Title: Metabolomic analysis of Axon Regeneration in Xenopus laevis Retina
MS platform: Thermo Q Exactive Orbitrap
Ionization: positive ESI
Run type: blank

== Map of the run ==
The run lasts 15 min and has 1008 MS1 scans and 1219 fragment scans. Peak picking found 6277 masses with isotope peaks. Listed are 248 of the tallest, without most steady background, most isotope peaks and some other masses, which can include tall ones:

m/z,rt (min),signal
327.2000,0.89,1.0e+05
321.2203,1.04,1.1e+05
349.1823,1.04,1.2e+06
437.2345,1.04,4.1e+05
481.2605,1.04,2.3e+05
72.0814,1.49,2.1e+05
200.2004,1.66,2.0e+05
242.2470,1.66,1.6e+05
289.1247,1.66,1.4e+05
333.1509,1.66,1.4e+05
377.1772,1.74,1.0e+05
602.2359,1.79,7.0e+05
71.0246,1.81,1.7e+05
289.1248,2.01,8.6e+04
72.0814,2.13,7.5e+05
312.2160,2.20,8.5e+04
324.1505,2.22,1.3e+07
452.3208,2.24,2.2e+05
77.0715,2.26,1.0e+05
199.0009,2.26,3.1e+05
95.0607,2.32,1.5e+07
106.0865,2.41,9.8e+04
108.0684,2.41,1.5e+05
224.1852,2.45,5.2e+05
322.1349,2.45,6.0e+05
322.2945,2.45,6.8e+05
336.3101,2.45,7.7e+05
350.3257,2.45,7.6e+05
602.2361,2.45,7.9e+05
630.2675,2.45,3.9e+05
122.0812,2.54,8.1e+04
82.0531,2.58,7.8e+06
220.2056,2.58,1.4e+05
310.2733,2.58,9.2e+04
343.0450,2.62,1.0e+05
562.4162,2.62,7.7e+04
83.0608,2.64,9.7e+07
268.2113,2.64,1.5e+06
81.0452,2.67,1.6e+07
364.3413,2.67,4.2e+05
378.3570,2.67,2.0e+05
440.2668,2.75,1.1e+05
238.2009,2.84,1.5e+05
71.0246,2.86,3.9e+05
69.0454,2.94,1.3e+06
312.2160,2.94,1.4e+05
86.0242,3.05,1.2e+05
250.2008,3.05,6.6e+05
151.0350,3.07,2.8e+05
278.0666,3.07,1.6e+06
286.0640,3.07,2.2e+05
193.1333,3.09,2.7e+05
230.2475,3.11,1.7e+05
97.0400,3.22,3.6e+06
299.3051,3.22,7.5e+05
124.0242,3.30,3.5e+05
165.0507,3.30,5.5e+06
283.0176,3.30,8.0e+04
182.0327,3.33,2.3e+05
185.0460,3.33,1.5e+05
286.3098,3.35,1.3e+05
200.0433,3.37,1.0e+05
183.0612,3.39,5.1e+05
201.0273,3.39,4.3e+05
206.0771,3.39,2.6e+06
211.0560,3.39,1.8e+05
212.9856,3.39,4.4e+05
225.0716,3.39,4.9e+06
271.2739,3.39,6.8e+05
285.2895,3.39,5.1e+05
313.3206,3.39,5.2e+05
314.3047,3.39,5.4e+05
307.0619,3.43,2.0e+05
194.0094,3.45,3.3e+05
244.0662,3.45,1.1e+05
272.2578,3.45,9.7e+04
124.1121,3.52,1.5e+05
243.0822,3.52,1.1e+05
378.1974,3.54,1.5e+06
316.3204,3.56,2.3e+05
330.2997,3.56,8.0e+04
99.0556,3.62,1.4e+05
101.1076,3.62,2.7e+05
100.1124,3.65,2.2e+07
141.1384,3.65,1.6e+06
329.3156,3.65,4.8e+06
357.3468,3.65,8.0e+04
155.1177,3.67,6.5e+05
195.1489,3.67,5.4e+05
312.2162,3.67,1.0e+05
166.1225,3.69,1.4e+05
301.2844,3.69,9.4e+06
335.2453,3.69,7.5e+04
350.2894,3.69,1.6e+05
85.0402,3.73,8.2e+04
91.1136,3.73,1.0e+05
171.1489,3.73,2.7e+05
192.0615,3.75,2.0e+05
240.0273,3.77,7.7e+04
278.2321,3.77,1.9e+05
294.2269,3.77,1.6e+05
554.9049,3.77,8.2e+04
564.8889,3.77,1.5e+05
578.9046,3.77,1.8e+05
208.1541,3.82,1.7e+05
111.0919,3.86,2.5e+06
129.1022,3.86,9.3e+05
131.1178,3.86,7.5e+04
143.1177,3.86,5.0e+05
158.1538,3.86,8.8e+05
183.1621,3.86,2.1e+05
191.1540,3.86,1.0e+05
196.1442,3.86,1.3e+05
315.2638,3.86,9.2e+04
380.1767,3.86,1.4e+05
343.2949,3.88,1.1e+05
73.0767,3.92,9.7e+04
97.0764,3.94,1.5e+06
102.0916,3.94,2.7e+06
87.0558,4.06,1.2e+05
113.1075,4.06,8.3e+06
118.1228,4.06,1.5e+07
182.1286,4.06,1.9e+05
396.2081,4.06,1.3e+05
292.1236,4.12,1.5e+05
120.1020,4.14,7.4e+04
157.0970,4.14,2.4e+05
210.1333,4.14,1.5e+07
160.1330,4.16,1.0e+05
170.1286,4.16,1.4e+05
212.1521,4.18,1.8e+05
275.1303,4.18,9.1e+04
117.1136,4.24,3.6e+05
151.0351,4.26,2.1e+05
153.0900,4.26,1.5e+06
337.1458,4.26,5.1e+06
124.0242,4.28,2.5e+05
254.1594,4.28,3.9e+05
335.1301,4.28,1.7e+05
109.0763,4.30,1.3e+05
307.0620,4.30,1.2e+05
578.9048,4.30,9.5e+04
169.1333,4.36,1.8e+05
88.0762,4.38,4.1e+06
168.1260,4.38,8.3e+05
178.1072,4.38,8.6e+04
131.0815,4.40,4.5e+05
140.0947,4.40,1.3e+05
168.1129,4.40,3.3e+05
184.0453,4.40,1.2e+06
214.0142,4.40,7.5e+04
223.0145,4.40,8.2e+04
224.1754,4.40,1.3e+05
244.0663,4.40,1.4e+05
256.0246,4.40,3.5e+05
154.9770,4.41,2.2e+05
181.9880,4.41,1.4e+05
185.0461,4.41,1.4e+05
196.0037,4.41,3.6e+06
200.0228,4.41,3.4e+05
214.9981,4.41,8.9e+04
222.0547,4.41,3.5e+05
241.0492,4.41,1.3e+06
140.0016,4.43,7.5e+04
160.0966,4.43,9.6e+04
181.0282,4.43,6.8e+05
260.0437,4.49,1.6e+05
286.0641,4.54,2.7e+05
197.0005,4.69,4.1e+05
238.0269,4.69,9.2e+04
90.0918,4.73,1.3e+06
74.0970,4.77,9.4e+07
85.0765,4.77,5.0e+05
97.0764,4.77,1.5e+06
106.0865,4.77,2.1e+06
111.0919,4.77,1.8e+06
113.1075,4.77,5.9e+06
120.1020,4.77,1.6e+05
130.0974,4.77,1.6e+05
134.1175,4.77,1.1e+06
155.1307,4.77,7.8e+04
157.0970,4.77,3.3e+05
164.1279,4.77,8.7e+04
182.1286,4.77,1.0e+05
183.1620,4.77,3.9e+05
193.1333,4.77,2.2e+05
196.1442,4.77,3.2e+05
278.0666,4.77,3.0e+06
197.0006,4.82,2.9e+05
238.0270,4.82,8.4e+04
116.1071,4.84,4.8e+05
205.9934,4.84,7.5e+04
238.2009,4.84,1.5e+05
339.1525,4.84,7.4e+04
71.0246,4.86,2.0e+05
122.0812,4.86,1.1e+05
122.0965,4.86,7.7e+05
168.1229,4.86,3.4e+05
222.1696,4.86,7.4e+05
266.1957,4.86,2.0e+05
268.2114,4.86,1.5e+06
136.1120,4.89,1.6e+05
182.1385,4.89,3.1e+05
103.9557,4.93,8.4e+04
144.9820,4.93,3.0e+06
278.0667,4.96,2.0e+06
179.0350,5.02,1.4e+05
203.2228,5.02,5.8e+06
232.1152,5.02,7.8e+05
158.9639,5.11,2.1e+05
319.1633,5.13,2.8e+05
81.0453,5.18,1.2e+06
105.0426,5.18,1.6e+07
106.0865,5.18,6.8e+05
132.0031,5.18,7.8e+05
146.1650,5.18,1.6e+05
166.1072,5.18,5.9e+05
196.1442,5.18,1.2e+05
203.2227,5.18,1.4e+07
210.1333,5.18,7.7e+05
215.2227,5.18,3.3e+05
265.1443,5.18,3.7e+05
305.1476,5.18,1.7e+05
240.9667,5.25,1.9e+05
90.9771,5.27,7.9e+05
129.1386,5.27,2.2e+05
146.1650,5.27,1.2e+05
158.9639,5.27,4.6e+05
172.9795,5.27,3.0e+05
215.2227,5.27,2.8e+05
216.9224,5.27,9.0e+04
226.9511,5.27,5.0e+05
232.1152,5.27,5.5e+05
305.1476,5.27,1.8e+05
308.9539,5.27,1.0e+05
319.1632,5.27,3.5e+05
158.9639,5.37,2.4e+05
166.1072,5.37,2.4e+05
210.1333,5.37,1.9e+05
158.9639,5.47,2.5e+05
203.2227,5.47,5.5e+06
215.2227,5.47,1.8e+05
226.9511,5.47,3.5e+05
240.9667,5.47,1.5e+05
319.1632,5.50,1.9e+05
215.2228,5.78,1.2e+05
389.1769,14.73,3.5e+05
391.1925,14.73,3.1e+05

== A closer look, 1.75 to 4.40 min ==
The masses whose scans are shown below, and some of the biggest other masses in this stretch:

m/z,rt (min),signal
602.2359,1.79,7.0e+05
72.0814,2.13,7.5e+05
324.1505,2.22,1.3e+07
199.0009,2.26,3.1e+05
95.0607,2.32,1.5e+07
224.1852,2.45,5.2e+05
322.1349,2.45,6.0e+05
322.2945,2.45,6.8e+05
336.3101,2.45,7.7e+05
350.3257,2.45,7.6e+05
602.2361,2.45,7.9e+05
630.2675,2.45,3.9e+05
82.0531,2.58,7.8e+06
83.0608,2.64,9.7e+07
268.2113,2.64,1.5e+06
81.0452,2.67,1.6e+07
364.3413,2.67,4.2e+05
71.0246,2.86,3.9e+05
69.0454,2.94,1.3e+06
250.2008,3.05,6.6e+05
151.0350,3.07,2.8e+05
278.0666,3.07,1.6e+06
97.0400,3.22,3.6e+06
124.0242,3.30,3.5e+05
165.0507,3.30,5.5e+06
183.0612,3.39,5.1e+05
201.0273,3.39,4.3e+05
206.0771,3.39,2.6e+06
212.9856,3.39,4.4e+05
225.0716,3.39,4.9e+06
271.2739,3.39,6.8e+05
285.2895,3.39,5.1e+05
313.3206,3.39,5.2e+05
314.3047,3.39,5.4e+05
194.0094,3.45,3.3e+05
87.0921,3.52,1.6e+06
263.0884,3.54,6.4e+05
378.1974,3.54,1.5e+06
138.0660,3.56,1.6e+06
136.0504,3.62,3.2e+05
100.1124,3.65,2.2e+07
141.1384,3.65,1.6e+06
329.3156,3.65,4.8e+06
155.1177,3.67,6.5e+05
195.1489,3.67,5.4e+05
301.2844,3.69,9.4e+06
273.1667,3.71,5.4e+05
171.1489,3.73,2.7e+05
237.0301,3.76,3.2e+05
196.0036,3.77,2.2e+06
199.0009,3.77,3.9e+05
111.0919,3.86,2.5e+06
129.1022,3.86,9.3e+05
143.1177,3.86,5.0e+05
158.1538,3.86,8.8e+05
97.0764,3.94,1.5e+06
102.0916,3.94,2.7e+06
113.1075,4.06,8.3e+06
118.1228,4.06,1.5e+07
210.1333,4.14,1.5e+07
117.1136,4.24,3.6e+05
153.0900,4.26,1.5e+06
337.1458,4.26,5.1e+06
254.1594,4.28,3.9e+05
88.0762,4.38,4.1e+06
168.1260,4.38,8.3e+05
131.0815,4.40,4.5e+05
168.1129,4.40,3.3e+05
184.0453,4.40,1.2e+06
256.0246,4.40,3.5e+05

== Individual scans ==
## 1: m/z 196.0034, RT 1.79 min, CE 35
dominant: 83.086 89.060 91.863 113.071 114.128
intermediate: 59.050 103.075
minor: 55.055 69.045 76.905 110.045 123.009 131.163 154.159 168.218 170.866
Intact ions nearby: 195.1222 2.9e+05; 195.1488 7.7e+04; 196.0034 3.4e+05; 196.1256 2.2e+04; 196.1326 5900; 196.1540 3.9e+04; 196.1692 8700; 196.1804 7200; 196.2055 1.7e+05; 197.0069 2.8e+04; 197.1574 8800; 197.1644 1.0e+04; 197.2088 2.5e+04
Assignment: Likely inorganic or metal-containing ion. This scan alone may not settle the call. Estimated probability 0.78.

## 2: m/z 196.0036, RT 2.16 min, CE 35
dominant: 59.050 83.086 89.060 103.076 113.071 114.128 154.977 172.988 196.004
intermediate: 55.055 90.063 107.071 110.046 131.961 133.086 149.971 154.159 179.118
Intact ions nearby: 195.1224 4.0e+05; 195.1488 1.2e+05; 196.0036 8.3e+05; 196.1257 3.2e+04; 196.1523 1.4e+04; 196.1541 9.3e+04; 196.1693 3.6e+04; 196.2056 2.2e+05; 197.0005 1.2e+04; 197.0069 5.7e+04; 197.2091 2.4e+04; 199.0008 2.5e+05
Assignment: Likely inorganic or metal-containing ion. This scan alone may not settle the call. Estimated probability 0.78.

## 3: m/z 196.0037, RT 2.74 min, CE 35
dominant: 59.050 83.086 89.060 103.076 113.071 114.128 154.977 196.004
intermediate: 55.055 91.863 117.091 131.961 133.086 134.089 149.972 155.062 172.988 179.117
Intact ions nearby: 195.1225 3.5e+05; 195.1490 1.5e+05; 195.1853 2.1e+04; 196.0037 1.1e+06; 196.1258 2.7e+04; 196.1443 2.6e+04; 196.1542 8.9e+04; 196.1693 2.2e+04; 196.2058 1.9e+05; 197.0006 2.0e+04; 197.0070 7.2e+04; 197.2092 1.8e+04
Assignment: Likely inorganic or metal-containing ion. This scan alone may not settle the call. Estimated probability 0.78.

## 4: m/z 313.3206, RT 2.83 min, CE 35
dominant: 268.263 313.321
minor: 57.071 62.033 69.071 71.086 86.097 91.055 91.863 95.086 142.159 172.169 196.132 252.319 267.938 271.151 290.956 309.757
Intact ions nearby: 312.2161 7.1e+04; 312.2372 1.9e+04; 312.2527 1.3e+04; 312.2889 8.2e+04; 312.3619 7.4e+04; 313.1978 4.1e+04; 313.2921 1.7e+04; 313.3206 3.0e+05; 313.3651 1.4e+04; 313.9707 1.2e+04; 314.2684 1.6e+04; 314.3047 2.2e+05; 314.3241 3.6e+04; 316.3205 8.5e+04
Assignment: C19H41N2O+; most likely C19H40N2O as [M+H]+. No structure assigned. Estimated probability 0.83.
Annotated peaks: m/z 57.071 C4H9+; m/z 71.086 C5H11+; m/z 86.097 C5H12N+; m/z 91.055 C7H7+; m/z 95.086 C7H11+; m/z 142.159 C9H20N+; m/z 172.169 C10H22NO+; m/z 268.263 C17H34NO+ loss of C2H7N; m/z 313.321 precursor
Ranked candidates for C19H40N2O [M+H]+: N-[3-(dimethylamino)propyl]tetradecanamide, CCCCCCCCCCCCCC(=O)NCCCN(C)C 13%; not listed 87%

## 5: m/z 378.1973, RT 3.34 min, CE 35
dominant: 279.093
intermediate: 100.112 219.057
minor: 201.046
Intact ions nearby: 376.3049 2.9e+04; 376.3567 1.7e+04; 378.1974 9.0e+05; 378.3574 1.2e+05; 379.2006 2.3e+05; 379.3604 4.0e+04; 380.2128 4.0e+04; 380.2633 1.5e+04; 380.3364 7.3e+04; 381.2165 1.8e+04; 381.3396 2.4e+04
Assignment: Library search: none. Tentative formulas, best first: C23H25FN3O+ 0.09. Low-mass fragments fit 100.112 C6H14N+.

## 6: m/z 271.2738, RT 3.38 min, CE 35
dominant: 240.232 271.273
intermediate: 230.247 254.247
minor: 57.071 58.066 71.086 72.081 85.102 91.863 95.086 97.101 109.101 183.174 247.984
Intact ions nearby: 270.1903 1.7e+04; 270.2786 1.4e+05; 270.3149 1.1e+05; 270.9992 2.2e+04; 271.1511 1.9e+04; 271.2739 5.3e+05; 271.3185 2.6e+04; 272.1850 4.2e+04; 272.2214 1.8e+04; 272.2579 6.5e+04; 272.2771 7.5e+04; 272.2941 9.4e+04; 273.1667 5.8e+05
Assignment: Tentatively N-[3-(methylamino)propyl]dodecanamide, CCCCCCCCCCCC(=O)NCCCNC or a related isomer (C16H34N2O, [M+H]+). Estimated probability 0.63.
Annotated peaks: m/z 57.071 C4H9+; m/z 58.066 C3H8N+; m/z 71.086 C5H11+; m/z 72.081 C4H10N+; m/z 85.102 C6H13+; m/z 95.086 C7H11+; m/z 109.101 C8H13+; m/z 183.174 C12H23O+ loss of C4H12N2; m/z 230.247 C14H32NO+ loss of C2H3N; m/z 240.232 C15H30NO+ loss of CH5N; m/z 254.247 C16H32NO+ loss of NH3; m/z 271.273 precursor

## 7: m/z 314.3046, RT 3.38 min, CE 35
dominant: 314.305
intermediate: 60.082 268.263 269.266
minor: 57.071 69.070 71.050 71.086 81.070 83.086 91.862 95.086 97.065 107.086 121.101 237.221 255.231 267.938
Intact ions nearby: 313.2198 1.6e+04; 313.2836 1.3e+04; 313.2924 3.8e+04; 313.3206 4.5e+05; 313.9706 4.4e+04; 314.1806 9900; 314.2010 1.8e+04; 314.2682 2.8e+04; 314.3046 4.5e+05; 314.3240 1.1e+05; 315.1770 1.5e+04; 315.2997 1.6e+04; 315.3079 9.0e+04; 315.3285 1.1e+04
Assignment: C19H40NO2+; most likely C19H40NO2 as [M]+. No structure assigned. Estimated probability 0.80.
Annotated peaks: m/z 57.071 C4H9+; m/z 60.082 C3H10N+; m/z 69.070 C5H9+; m/z 71.050 C4H7O+; m/z 71.086 C5H11+; m/z 81.070 C6H9+; m/z 83.086 C6H11+; m/z 95.086 C7H11+; m/z 97.065 C6H9O+; m/z 107.086 C8H11+; m/z 121.101 C9H13+; m/z 237.221 C16H29O+; m/z 255.231 C16H31O2+ loss of C3H9N; m/z 268.263 C17H34NO+ loss of C2H6O; m/z 314.305 precursor

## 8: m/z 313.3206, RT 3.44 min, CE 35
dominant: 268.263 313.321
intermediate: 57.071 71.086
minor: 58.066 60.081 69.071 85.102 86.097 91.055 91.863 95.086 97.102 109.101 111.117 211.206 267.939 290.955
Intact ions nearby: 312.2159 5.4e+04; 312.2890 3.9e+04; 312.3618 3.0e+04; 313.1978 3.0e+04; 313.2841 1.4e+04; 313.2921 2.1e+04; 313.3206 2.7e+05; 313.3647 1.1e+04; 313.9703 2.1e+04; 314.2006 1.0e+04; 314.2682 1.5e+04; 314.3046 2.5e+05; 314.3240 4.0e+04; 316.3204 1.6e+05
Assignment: C19H41N2O+; most likely C19H40N2O as [M+H]+. No structure assigned. Estimated probability 0.83.
Annotated peaks: m/z 57.071 C4H9+; m/z 71.086 C5H11+; m/z 85.102 C6H13+; m/z 86.097 C5H12N+; m/z 91.055 C7H7+; m/z 95.086 C7H11+; m/z 109.101 C8H13+; m/z 268.263 C17H34NO+ loss of C2H7N; m/z 313.321 precursor
Ranked candidates for C19H40N2O [M+H]+: N-[3-(dimethylamino)propyl]tetradecanamide, CCCCCCCCCCCCCC(=O)NCCCN(C)C 13%; not listed 87%

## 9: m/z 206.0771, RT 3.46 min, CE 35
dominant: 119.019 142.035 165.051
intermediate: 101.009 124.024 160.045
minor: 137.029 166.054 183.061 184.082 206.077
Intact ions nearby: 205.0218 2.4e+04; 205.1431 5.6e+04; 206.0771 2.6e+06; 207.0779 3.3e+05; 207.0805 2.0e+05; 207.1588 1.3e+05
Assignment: Likely magnesium adduct ion: MgC8H12N3O2+. Estimated probability 0.76.

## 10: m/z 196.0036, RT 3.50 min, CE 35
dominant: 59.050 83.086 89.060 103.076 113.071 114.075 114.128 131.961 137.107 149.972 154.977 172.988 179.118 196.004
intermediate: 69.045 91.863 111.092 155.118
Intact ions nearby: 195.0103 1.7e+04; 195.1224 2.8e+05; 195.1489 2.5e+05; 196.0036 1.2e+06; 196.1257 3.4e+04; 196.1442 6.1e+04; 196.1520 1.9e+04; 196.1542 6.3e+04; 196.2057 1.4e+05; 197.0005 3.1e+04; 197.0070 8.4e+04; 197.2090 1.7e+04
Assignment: Likely inorganic or metal-containing ion. This scan alone may not settle the call. Estimated probability 0.78.

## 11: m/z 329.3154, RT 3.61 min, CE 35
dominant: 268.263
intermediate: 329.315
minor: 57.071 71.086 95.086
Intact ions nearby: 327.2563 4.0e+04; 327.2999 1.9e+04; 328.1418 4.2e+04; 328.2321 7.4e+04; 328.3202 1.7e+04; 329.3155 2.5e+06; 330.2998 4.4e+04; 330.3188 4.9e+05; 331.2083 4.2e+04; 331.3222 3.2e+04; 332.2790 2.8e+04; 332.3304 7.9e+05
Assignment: Likely N,N-dimethyl-3-(tetradecanoylamino)propan-1-amine oxide, CCCCCCCCCCCCCC(=O)NCCC[N+](C)(C)[O-] or a close isomer (C19H40N2O2, [M+H]+). Estimated probability 0.78. Class: Fatty Acyls.
Annotated peaks: m/z 268.263 C17H34NO+ loss of C2H7NO; m/z 329.315 precursor

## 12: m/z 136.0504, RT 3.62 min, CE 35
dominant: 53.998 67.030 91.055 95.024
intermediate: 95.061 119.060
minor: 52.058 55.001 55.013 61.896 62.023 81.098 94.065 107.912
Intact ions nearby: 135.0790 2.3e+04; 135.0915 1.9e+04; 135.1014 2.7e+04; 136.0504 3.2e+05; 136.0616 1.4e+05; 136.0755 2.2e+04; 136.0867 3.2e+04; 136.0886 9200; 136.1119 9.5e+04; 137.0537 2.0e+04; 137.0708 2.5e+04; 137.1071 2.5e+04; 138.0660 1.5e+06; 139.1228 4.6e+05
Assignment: Best ion formula, uncertain: C6H6N3O+. The call may need more than this one scan. Estimated probability 0.81.
Annotated peaks: m/z 53.998 C2NO+ loss of C4H6N2; m/z 67.030 C3H3N2+ loss of C3H3NO; m/z 95.024 C4H3N2O+ loss of C2H3N

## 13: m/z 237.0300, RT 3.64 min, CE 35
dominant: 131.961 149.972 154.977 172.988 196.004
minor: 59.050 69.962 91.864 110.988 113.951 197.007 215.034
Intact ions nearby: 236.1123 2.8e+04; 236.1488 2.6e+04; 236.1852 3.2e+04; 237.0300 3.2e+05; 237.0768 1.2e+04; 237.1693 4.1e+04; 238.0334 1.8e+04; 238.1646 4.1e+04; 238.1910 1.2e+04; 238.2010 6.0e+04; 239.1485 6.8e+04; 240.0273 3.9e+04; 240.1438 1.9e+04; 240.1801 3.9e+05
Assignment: Likely inorganic or metal-containing ion. Estimated probability 0.80.

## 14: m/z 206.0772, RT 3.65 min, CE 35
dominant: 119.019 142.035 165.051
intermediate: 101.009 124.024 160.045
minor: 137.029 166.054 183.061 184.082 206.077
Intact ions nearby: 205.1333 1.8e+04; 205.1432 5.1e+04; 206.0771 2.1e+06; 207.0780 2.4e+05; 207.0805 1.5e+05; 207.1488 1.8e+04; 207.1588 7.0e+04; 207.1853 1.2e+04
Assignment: Likely magnesium adduct ion: MgC8H12N3O2+. Estimated probability 0.76.

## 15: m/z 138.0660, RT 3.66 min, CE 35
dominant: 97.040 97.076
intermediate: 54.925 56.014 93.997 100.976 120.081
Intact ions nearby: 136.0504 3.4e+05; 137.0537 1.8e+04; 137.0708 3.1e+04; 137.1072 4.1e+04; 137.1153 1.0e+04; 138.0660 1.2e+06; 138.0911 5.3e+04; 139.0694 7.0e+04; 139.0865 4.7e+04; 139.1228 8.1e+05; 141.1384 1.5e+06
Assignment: Best ion formula, uncertain: C6H8N3O+. The call may need more than this one scan.

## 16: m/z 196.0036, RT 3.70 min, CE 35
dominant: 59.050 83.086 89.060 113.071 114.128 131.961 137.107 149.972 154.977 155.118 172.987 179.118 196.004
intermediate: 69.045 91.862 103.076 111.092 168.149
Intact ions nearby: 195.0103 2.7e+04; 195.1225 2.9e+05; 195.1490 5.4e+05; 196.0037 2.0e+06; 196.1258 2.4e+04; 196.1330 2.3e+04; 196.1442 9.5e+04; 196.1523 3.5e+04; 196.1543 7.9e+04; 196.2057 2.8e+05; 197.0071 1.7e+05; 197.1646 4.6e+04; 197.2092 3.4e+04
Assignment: Likely inorganic or metal-containing ion. This scan alone may not settle the call. Estimated probability 0.78.

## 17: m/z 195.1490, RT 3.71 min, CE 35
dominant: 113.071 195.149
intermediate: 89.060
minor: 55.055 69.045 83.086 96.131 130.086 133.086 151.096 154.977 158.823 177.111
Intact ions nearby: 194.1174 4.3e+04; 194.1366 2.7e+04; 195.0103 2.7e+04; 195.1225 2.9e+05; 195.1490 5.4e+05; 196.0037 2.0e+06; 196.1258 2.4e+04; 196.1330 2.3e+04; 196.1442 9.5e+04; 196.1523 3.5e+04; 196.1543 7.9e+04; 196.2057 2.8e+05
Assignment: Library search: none. Formula: undetermined. Low-mass fragments fit 113.071 C5H9N2O+, 83.086 C6H11+, 69.045 C3H5N2+, 55.055 C4H7+.

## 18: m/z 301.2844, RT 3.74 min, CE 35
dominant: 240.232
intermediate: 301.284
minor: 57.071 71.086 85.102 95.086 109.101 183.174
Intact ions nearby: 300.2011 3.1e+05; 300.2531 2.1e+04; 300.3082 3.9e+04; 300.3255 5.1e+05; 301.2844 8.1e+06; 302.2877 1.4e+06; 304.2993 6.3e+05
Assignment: Likely lauramidopropyl dimethylamine oxide, CCCCCCCCCCCC(=O)NCCC[N+](C)(C)[O-] or a close isomer (C17H36N2O2, [M+H]+). Estimated probability 0.77. Class: Fatty Acyls.
Annotated peaks: m/z 240.232 C15H30NO+ loss of C2H7NO; m/z 301.284 precursor

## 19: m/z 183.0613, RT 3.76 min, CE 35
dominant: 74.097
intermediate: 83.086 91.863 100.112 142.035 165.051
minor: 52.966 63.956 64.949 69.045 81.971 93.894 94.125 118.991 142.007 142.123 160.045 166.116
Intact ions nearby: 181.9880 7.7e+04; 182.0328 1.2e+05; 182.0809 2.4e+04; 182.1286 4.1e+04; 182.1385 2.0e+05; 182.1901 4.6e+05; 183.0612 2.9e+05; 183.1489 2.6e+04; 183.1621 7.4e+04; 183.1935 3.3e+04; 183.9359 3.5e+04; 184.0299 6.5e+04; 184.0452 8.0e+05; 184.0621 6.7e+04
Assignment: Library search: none. Formula: undetermined. Precursor loses H2O to 165.051. Low-mass fragments fit 83.086 C6H11+.

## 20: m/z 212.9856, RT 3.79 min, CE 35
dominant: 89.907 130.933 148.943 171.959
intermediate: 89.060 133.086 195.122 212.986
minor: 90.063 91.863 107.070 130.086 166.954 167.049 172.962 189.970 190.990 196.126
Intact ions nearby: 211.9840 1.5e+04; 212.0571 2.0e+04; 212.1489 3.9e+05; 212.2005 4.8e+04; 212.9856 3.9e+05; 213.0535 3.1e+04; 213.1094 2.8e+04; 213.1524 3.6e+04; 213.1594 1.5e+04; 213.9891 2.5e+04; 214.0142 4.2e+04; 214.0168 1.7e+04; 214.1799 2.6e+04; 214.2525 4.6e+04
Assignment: Likely inorganic or metal-containing ion. Estimated probability 0.80.

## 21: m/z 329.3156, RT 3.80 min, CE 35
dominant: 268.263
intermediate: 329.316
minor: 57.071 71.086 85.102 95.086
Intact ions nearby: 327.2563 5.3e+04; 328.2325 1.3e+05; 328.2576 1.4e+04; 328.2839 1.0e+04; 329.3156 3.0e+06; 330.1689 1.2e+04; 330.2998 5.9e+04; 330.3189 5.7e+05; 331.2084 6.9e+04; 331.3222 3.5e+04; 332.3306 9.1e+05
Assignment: Likely N,N-dimethyl-3-(tetradecanoylamino)propan-1-amine oxide, CCCCCCCCCCCCCC(=O)NCCC[N+](C)(C)[O-] or a close isomer (C19H40N2O2, [M+H]+). Estimated probability 0.78. Class: Fatty Acyls.
Annotated peaks: m/z 71.086 C5H11+; m/z 268.263 C17H34NO+ loss of C2H7NO; m/z 329.316 precursor

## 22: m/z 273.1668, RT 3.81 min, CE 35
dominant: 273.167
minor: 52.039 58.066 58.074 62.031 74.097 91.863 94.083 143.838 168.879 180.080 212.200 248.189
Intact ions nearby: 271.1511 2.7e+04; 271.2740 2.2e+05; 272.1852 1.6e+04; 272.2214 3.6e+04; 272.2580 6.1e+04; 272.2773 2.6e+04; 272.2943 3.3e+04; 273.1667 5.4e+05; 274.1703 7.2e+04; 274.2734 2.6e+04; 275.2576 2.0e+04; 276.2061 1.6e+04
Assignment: Composition C12H26NaO5+; not identified further. This ion alone may not settle the call.

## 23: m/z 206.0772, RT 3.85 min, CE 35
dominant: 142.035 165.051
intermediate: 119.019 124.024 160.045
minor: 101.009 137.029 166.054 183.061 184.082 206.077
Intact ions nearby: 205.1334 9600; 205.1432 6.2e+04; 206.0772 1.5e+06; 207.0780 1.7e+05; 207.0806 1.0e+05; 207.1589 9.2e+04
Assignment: Likely magnesium adduct ion: MgC8H12N3O2+. Estimated probability 0.76.

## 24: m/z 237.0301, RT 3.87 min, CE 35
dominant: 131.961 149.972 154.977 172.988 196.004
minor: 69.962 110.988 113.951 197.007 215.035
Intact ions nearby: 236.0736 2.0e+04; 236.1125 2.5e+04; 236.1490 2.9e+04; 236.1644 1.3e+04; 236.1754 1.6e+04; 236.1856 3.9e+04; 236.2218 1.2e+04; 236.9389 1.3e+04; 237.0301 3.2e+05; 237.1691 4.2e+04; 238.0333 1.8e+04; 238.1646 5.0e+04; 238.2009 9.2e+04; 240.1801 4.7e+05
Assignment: Likely inorganic or metal-containing ion. Estimated probability 0.80.

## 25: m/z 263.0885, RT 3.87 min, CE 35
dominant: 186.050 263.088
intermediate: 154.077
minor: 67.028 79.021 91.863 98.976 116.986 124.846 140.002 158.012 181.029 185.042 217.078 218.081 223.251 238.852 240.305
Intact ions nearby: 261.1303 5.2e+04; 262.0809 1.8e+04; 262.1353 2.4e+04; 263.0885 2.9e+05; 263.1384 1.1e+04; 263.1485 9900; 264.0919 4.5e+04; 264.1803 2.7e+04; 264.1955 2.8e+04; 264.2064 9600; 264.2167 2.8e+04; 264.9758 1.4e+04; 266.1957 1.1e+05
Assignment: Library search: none. Formula: undetermined. Precursor loses C6H6 to 185.042. Low-mass fragments fit 67.028 C3H3N2+.

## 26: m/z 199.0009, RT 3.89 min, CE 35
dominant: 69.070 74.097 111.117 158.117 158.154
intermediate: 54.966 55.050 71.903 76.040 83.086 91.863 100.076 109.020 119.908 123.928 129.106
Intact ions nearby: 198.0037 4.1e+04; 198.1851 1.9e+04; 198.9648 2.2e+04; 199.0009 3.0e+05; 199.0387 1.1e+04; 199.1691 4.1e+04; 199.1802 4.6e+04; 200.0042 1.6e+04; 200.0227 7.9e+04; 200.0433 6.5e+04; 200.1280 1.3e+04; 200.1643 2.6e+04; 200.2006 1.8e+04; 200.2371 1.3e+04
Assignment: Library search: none. Formula: undetermined. Low-mass fragments fit 76.040 C2H6NO2+.

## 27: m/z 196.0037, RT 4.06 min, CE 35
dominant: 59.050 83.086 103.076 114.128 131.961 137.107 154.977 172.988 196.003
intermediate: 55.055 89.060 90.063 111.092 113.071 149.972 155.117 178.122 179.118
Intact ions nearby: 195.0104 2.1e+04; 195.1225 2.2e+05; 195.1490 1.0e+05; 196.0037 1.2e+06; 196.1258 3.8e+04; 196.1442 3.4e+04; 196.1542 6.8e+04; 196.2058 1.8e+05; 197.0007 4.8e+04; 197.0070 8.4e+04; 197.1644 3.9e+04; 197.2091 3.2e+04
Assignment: Likely inorganic or metal-containing ion. This scan alone may not settle the call. Estimated probability 0.78.

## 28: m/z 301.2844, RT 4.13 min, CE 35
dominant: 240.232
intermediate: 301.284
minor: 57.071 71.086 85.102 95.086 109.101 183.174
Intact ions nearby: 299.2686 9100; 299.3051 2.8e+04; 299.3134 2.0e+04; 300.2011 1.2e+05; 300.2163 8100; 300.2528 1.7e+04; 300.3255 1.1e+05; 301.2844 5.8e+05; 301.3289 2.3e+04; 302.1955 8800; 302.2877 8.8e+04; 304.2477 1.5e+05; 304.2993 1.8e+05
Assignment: Likely lauramidopropyl dimethylamine oxide, CCCCCCCCCCCC(=O)NCCC[N+](C)(C)[O-] or a close isomer (C17H36N2O2, [M+H]+). Estimated probability 0.77. Class: Fatty Acyls.
Annotated peaks: m/z 240.232 C15H30NO+ loss of C2H7NO; m/z 301.284 precursor

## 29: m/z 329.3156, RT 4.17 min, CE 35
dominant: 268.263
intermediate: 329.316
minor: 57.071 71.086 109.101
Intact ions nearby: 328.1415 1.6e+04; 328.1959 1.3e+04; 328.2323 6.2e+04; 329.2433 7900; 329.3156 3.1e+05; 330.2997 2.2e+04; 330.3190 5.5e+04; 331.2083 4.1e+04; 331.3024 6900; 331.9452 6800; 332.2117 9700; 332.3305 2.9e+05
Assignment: Likely N,N-dimethyl-3-(tetradecanoylamino)propan-1-amine oxide, CCCCCCCCCCCCCC(=O)NCCC[N+](C)(C)[O-] or a close isomer (C19H40N2O2, [M+H]+). Estimated probability 0.70. Class: Fatty Acyls.
Annotated peaks: m/z 268.263 C17H34NO+ loss of C2H7NO; m/z 329.316 precursor

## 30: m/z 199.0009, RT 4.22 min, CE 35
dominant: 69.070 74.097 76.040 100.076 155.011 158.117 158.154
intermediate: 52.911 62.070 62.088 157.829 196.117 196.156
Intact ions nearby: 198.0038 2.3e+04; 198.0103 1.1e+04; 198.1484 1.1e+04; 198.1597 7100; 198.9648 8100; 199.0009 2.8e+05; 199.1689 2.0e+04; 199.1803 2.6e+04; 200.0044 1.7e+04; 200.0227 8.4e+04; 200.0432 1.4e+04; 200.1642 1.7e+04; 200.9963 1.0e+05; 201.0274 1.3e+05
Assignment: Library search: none. Formula: undetermined. Precursor loses CO2 to 155.011. Low-mass fragments fit 76.040 C2H6NO2+.

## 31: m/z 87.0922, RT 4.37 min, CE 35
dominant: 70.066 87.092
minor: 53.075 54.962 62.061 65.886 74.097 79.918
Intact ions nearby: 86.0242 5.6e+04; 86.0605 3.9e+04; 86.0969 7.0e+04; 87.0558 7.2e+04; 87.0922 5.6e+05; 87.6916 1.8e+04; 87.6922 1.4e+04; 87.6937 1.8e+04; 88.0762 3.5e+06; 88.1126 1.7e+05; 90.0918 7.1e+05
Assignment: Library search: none. Tentative formulas, best first: C4H11N2+ 0.55. Top candidate: [M+H]+ of C4H10N2. Precursor loses NH3 to 70.066. Low-mass fragments fit 70.066 C4H8N+. Often a marker: 70.066 (proline immonium); isomers are possible.

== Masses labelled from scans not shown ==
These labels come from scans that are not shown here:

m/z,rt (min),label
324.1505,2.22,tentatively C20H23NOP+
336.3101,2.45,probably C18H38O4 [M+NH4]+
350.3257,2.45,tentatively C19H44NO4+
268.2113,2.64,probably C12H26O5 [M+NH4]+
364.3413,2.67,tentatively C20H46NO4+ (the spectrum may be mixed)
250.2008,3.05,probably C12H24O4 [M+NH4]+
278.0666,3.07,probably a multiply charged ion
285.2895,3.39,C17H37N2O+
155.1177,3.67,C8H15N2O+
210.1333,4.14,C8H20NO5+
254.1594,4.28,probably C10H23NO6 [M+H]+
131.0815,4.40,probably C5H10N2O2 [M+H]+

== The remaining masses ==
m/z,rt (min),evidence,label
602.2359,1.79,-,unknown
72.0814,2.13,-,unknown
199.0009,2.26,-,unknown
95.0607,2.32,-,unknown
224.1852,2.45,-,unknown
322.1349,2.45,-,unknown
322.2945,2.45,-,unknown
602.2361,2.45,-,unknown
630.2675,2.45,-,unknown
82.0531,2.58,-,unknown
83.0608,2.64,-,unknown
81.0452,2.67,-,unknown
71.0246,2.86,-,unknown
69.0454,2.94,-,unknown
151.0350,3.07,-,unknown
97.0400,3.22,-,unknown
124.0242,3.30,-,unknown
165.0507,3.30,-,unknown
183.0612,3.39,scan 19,unknown
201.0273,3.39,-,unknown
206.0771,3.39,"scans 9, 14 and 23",probably a magnesium adduct ion
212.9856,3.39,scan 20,probably an inorganic or metal-containing ion
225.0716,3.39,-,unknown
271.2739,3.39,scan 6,"tentatively N-[3-(methylamino)propyl]dodecanamide or an isomer, C16H34N2O [M+H]+, usually a lab contaminant"
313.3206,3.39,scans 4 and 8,probably C19H40N2O [M+H]+
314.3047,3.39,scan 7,probably C19H40NO2 [M]+
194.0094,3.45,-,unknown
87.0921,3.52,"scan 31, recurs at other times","unknown (perhaps background, or a peak's tail)"
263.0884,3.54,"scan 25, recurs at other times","unknown (perhaps background, or a peak's tail)"
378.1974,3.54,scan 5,unknown
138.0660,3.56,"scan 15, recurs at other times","tentatively C6H8N3O+ (perhaps background, or a peak's tail)"
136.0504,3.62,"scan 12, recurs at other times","tentatively C6H6N3O+ (perhaps background, or a peak's tail)"
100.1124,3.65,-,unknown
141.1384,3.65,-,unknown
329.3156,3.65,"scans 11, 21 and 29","likely N,N-dimethyl-3-(tetradecanoylamino)propan-1-amine oxide or an isomer, C19H40N2O2 [M+H]+, usually a lab contaminant"
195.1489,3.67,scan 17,unknown
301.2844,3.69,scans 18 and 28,"likely lauramidopropyl dimethylamine oxide or an isomer, C17H36N2O2 [M+H]+, usually a lab contaminant"
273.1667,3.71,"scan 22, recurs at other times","probably C12H26NaO5+ (perhaps background, or a peak's tail)"
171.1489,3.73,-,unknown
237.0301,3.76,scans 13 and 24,probably an inorganic or metal-containing ion
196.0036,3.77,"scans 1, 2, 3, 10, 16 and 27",probably an inorganic or metal-containing ion
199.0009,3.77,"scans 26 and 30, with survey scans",probably an isotope peak of 196.0036
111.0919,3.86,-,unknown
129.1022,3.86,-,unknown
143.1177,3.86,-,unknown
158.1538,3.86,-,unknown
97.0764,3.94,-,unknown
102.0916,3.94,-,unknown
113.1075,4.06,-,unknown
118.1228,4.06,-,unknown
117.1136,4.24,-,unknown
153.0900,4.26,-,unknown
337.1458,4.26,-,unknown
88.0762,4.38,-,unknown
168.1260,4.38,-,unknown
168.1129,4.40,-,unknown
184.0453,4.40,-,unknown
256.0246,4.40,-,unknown